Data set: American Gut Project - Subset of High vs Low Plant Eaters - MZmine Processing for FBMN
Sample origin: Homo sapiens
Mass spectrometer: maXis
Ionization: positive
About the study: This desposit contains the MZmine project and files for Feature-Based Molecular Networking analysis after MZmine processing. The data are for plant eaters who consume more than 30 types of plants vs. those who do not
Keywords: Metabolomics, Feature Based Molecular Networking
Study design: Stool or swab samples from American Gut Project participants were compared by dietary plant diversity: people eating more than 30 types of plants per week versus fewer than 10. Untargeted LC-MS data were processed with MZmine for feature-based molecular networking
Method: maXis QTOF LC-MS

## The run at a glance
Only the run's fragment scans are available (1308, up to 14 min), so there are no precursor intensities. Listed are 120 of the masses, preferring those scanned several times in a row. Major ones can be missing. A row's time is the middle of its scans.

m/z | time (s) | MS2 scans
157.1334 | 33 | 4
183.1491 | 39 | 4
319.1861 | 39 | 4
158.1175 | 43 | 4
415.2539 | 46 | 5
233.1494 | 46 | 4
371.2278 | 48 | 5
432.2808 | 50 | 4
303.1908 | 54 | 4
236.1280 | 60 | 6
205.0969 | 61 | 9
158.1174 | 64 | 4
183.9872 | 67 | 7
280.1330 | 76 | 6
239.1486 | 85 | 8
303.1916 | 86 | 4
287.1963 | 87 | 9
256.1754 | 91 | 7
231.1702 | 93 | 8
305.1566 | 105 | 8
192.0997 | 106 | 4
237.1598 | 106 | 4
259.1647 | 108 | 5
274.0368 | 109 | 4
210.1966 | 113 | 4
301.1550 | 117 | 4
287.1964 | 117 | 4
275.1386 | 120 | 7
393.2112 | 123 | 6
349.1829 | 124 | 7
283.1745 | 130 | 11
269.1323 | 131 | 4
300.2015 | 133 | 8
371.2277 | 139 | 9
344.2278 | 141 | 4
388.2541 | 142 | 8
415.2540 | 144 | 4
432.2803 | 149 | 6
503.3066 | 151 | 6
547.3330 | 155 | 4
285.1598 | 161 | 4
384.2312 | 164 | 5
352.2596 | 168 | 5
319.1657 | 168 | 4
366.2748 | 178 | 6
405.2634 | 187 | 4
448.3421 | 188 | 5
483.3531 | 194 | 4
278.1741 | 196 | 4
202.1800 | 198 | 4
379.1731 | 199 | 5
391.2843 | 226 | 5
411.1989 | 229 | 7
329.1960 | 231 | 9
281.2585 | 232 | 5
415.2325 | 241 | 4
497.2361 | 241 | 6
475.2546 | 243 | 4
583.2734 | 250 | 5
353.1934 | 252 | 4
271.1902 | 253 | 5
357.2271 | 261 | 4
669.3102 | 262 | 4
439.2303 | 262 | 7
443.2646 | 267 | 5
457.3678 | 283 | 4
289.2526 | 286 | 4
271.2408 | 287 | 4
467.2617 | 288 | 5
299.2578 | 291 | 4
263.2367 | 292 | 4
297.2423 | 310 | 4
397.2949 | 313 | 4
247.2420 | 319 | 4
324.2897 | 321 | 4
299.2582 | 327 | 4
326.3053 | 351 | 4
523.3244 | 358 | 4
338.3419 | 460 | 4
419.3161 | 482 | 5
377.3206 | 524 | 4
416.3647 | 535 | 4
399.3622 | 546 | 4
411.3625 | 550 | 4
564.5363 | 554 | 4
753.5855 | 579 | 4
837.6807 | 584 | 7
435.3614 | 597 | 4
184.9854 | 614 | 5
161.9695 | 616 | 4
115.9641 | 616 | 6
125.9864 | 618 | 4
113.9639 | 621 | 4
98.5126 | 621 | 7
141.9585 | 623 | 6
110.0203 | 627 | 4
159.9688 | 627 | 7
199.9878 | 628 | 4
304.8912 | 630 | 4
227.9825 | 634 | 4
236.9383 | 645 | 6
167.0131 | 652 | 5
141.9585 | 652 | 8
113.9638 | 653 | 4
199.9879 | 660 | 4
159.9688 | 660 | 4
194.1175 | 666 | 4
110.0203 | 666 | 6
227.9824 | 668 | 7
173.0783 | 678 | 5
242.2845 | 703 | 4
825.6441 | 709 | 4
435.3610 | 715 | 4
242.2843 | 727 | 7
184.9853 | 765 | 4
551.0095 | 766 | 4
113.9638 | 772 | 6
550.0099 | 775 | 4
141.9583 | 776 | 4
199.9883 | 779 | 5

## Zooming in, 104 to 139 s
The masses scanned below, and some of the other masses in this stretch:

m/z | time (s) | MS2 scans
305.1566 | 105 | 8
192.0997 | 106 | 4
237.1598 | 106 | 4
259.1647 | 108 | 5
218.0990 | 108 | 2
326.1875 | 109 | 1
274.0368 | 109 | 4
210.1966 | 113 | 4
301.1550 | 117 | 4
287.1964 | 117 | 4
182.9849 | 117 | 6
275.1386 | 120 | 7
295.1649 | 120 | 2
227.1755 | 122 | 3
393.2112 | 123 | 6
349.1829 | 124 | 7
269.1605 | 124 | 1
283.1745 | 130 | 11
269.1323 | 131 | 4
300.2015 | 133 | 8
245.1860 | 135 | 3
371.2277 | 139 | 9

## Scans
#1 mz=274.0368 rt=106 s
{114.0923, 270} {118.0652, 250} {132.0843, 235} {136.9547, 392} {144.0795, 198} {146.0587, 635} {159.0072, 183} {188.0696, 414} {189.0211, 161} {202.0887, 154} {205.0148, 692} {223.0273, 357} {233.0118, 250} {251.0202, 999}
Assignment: Low-mass fragments fit 118.0652 C8H8N+.

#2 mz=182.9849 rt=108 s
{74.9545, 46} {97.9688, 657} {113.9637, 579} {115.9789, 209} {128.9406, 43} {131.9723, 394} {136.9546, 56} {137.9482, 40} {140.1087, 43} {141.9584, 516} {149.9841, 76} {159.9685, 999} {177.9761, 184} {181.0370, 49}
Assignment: Reads as inorganic or metal-containing ion. Estimated probability 0.80.

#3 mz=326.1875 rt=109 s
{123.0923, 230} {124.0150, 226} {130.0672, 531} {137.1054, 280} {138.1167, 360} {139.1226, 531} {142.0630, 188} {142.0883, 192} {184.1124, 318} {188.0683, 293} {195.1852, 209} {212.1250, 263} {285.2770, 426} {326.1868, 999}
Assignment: Low-mass fragments fit 139.1226 C8H15N2+, 123.0923 C7H11N2+.

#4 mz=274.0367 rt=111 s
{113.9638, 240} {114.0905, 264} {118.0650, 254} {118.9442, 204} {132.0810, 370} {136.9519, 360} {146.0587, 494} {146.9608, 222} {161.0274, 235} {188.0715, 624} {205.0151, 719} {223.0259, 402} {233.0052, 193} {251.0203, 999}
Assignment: Low-mass fragments fit 132.0810 C9H10N+, 118.0650 C8H8N+.

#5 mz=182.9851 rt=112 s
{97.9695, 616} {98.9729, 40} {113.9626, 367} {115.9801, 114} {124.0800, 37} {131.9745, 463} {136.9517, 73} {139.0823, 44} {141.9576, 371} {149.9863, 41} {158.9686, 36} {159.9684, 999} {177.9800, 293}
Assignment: Reads as inorganic or metal-containing ion. Estimated probability 0.80.

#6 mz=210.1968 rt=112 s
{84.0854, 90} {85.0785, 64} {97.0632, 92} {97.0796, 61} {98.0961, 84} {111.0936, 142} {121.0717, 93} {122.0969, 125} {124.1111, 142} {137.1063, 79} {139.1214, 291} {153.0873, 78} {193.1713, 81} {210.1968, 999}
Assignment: Losses from the precursor: NH3 to 193.1713. Tentative composition C12H24N3+. A better scan would help confirm this.

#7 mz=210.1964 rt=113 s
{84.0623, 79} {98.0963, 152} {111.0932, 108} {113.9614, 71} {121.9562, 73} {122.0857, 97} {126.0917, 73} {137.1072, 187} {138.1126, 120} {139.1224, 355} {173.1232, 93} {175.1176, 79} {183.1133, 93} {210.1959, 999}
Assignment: Likely formula C12H23N3 ([M+H]+, ion C12H24N3+).

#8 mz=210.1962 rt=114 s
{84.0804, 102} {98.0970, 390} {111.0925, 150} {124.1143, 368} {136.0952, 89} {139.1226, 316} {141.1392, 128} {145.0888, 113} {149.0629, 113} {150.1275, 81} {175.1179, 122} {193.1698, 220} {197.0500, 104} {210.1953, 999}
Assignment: Losses from the precursor: NH3 to 193.1698. Fragment formulas: 193.1698 C12H21N2+, 141.1392 C8H17N2+, 139.1226 C8H15N2+, 111.0925 C6H11N2+, 98.0970 C6H12N+, 84.0804 C5H10N+. Tentative composition C12H24N3+.

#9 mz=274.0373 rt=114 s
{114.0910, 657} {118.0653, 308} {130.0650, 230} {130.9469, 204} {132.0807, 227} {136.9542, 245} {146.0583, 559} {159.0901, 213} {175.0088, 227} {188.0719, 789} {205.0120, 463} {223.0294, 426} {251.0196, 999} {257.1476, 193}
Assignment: Low-mass fragments fit 132.0807 C9H10N+, 130.0650 C9H8N+, 118.0653 C8H8N+. Often a marker: 130.0650 (indole methylene); isomers are possible.

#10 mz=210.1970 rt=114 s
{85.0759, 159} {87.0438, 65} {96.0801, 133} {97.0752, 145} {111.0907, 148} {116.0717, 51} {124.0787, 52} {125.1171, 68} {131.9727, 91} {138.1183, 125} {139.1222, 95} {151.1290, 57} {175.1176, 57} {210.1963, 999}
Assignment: Tentative composition C12H24N3+. A better scan would help confirm this.

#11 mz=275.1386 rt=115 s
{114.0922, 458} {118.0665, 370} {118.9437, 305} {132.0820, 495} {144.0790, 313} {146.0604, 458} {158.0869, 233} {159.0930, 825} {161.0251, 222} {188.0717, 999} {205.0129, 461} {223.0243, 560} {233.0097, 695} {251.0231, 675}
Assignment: Likely formula C15H18N2O3 ([M+H]+, ion C15H19N2O3+). Some main peaks are unassigned, so the spectrum may be mixed.

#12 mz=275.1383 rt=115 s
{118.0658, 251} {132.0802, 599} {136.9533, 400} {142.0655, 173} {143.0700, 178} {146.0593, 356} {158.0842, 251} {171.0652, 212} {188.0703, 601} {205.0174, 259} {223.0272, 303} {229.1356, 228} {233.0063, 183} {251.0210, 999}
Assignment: Ion formula C15H19N2O3+; adduct and structure open. A better scan would help confirm this. Some main peaks are unassigned, so the spectrum may be mixed.

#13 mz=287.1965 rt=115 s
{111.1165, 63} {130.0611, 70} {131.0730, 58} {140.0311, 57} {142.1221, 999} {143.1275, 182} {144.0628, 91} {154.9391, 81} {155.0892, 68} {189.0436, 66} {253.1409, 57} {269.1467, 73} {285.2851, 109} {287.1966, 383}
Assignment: Peaks explained: 142.1221 C8H16NO+, 111.1165 C8H15+. Likely formula C14H26N2O4 ([M+H]+, ion C14H27N2O4+). Estimated probability 0.84.

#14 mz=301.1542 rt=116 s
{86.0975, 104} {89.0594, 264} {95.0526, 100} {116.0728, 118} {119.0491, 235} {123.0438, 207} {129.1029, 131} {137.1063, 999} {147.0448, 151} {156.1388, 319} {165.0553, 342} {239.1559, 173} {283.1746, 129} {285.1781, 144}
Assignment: Tentative composition C17H21N2O3+. A better scan would help confirm this.

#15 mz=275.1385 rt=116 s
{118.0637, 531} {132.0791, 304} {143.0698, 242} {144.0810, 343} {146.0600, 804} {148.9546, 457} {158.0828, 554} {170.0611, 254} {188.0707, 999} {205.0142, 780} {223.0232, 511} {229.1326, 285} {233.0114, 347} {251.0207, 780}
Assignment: Losses from the precursor: CH2O2 to 229.1326. Likely formula C15H18N2O3 ([M+H]+, ion C15H19N2O3+). Some main peaks are unassigned, so the spectrum may be mixed.

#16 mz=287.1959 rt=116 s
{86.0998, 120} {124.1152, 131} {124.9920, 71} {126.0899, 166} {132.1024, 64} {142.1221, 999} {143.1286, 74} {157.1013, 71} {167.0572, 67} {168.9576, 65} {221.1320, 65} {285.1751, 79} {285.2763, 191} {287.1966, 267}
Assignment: Likely formula C14H26N2O4 ([M+H]+, ion C14H27N2O4+). Estimated probability 0.74.

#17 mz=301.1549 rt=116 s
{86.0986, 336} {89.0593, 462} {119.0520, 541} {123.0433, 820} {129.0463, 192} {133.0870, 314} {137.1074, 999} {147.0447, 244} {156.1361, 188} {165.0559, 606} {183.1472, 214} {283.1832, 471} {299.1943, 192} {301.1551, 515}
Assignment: Fragment formulas: 147.0447 C9H7O2+, 137.1074 C8H13N2+, 123.0433 C7H7O2+. Likely formula C17H20N2O3 ([M+H]+, ion C17H21N2O3+).

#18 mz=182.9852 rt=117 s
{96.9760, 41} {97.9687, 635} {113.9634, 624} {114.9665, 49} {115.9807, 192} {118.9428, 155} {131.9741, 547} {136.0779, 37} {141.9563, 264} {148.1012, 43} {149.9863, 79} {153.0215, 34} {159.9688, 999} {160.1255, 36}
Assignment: Reads as inorganic or metal-containing ion. Estimated probability 0.80.

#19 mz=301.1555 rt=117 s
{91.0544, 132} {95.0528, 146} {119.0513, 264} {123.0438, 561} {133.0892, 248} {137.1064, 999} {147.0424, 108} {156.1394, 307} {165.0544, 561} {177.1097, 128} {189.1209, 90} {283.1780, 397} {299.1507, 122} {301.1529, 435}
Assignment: Likely formula C17H20N2O3 ([M+H]+, ion C17H21N2O3+). A better scan would help confirm this. Estimated probability 0.77.

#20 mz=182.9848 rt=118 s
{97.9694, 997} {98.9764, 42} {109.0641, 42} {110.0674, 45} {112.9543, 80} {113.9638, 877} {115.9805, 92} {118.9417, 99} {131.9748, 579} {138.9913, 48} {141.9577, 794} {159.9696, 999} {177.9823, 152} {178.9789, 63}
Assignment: Reads as inorganic or metal-containing ion. Estimated probability 0.80.

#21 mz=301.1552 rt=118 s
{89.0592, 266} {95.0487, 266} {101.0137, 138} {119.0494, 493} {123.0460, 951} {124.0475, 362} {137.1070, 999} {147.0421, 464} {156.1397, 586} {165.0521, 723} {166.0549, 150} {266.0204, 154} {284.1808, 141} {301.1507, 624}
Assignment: Low-mass fragments fit 137.1070 C8H13N2+, 89.0592 C4H9O2+. Often a marker: 89.0592 (polyethylene glycol unit); isomers are possible.

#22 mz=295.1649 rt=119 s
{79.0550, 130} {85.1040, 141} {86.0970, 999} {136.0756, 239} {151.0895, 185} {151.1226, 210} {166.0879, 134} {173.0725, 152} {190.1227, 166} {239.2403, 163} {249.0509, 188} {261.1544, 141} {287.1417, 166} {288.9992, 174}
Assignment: Fragments: 190.1227 C12H16NO+, 151.1226 C9H15N2+, 136.0756 C8H10NO+, 86.0970 C5H12N+, 79.0550 C6H7+. Tentative composition C15H23N2O4+. Estimated probability 0.59.
Structure candidates for C15H22N2O4 [M+H]+, most likely first: H-Leu-Tyr-OH, CC(C)CC(N)C(=O)NC(Cc1ccc(O)cc1)C(=O)O 20% | other 80%

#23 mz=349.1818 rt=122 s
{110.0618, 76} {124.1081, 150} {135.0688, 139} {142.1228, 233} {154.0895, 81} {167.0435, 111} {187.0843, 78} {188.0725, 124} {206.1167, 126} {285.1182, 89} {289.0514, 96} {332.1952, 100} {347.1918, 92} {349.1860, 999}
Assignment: Low-mass fragments fit 142.1228 C8H16NO+.

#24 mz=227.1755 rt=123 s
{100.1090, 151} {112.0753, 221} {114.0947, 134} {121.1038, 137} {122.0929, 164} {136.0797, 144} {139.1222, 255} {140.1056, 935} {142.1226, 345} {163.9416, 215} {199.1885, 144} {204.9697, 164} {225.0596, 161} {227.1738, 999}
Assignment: Low-mass fragments fit 142.1226 C8H16NO+.

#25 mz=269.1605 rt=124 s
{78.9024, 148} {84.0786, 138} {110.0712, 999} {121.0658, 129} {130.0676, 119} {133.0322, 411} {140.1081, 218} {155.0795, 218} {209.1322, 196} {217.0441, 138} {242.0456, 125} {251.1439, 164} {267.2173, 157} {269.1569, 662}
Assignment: Low-mass fragments fit 110.0712 C5H8N3+. Often a marker: 110.0712 (histidine immonium); isomers are possible.

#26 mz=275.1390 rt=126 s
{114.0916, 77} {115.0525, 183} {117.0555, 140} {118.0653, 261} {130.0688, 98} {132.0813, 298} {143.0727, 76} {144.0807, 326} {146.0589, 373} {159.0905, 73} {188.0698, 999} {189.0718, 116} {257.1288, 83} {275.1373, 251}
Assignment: Likely formula C15H18N2O3 ([M+H]+, ion C15H19N2O3+). Estimated probability 0.96.
Structure candidates for C15H18N2O3 [M+H]+, most likely first: 3-(1H-indol-3-yl)-2-(2-methylpropanamido)propanoic acid, CC(C)C(=O)NC(Cc1c[nH]c2ccccc12)C(=O)O 13% | C4:0 N-Acyl Tryptophan, CCCC(=O)NC(Cc1c[nH]c2ccccc12)C(=O)O (in silico) 5% | other 82%

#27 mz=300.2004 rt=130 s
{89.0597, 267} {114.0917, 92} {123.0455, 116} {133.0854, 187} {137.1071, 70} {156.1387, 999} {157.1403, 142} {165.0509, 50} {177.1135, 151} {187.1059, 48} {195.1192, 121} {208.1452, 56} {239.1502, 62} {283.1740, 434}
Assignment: Losses from the precursor: NH3 to 283.1740. Tentative composition C12H30NO7+. A better scan would help confirm this. Estimated probability 0.81.

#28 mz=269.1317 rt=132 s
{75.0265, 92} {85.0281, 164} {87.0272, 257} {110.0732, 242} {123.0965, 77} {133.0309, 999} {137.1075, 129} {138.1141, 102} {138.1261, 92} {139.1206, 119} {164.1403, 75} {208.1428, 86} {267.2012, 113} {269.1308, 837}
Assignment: Low-mass fragments fit 137.1075 C8H13N2+, 85.0281 C4H5O2+.

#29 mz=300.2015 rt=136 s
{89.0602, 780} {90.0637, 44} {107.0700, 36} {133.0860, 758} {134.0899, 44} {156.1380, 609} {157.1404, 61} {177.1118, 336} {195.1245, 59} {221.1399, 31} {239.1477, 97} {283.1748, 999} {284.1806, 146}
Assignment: Ion formula C12H30NO7+; adduct and structure open. Estimated probability 1.00.

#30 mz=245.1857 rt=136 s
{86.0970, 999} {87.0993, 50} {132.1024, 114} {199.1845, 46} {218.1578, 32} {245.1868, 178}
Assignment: Tentatively Leucylleucine, CC(C)CC(N)C(=O)NC(CC(C)C)C(=O)O or a related isomer (C12H24N2O3, [M+H]+). Estimated probability 0.63. Likely class: Carboxylic acids and derivatives. A better scan would help confirm this.
Structure candidates for C12H24N2O3 [M+H]+, most likely first: Leucylleucine, CC(C)CC(N)C(=O)NC(CC(C)C)C(=O)O 48% | H-Leu-Ile-OH, CCC(C)C(NC(=O)C(N)CC(C)C)C(=O)O 6% | H-Ile-Leu-OH, CCC(C)C(N)C(=O)NC(CC(C)C)C(=O)O 4% | other 42%

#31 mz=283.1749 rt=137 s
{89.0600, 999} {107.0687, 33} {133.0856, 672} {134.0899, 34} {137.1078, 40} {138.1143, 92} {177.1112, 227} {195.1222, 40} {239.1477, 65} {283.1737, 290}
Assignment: Fragment formulas: 195.1222 C8H19O5+, 133.0856 C6H13O3+, 89.0600 C4H9O2+. Putatively Hexaethylene glycol (C12H26O7, [M+H]+): OCCOCCOCCOCCOCCOCCO A positional isomer or stereoisomer could give the same spectrum.

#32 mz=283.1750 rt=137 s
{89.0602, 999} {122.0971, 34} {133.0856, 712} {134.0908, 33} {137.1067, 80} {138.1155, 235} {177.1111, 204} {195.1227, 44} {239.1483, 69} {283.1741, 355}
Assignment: Assigned product ions: 239.1483 C10H23O6+, 133.0856 C6H13O3+, 89.0602 C4H9O2+. Putatively Hexaethylene glycol (C12H26O7, [M+H]+): OCCOCCOCCOCCOCCOCCO A positional isomer or stereoisomer could give the same spectrum.

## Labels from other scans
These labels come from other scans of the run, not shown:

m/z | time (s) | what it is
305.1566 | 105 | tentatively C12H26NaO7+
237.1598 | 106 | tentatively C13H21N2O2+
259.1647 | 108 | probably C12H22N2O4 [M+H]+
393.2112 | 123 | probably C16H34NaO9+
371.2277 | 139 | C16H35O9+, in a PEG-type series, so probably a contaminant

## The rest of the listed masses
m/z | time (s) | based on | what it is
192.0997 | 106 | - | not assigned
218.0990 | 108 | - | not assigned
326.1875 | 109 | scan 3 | not assigned
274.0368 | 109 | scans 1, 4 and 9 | not assigned
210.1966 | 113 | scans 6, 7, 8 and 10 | probably C12H23N3 [M+H]+
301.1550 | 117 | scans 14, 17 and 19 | probably C17H20N2O3 [M+H]+
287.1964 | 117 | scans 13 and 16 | probably C14H26N2O4 [M+H]+
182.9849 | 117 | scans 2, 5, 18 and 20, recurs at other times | probably an inorganic or metal-containing ion (perhaps background, or a peak's tail)
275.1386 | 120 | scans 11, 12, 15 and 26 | probably C15H18N2O3 [M+H]+ (the spectrum may be mixed)
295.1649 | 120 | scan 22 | tentatively C15H23N2O4+
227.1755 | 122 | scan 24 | not assigned
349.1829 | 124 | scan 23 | not assigned
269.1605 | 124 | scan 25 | not assigned
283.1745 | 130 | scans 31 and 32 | putatively Hexaethylene glycol, C12H26O7 [M+H]+, usually a lab contaminant
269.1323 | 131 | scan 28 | not assigned
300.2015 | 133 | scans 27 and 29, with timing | probably [M+NH4]+ of the molecule that gives 283.1745 (putatively Hexaethylene glycol), usually a lab contaminant
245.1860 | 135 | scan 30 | tentatively Leucylleucine or an isomer, C12H24N2O3 [M+H]+

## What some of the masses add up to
- At 130 s, 2 masses probably come from one molecule, putatively Hexaethylene glycol (C12H26O7), usually a lab contaminant: 283.1745 [M+H]+ and 300.2015 [M+NH4]+.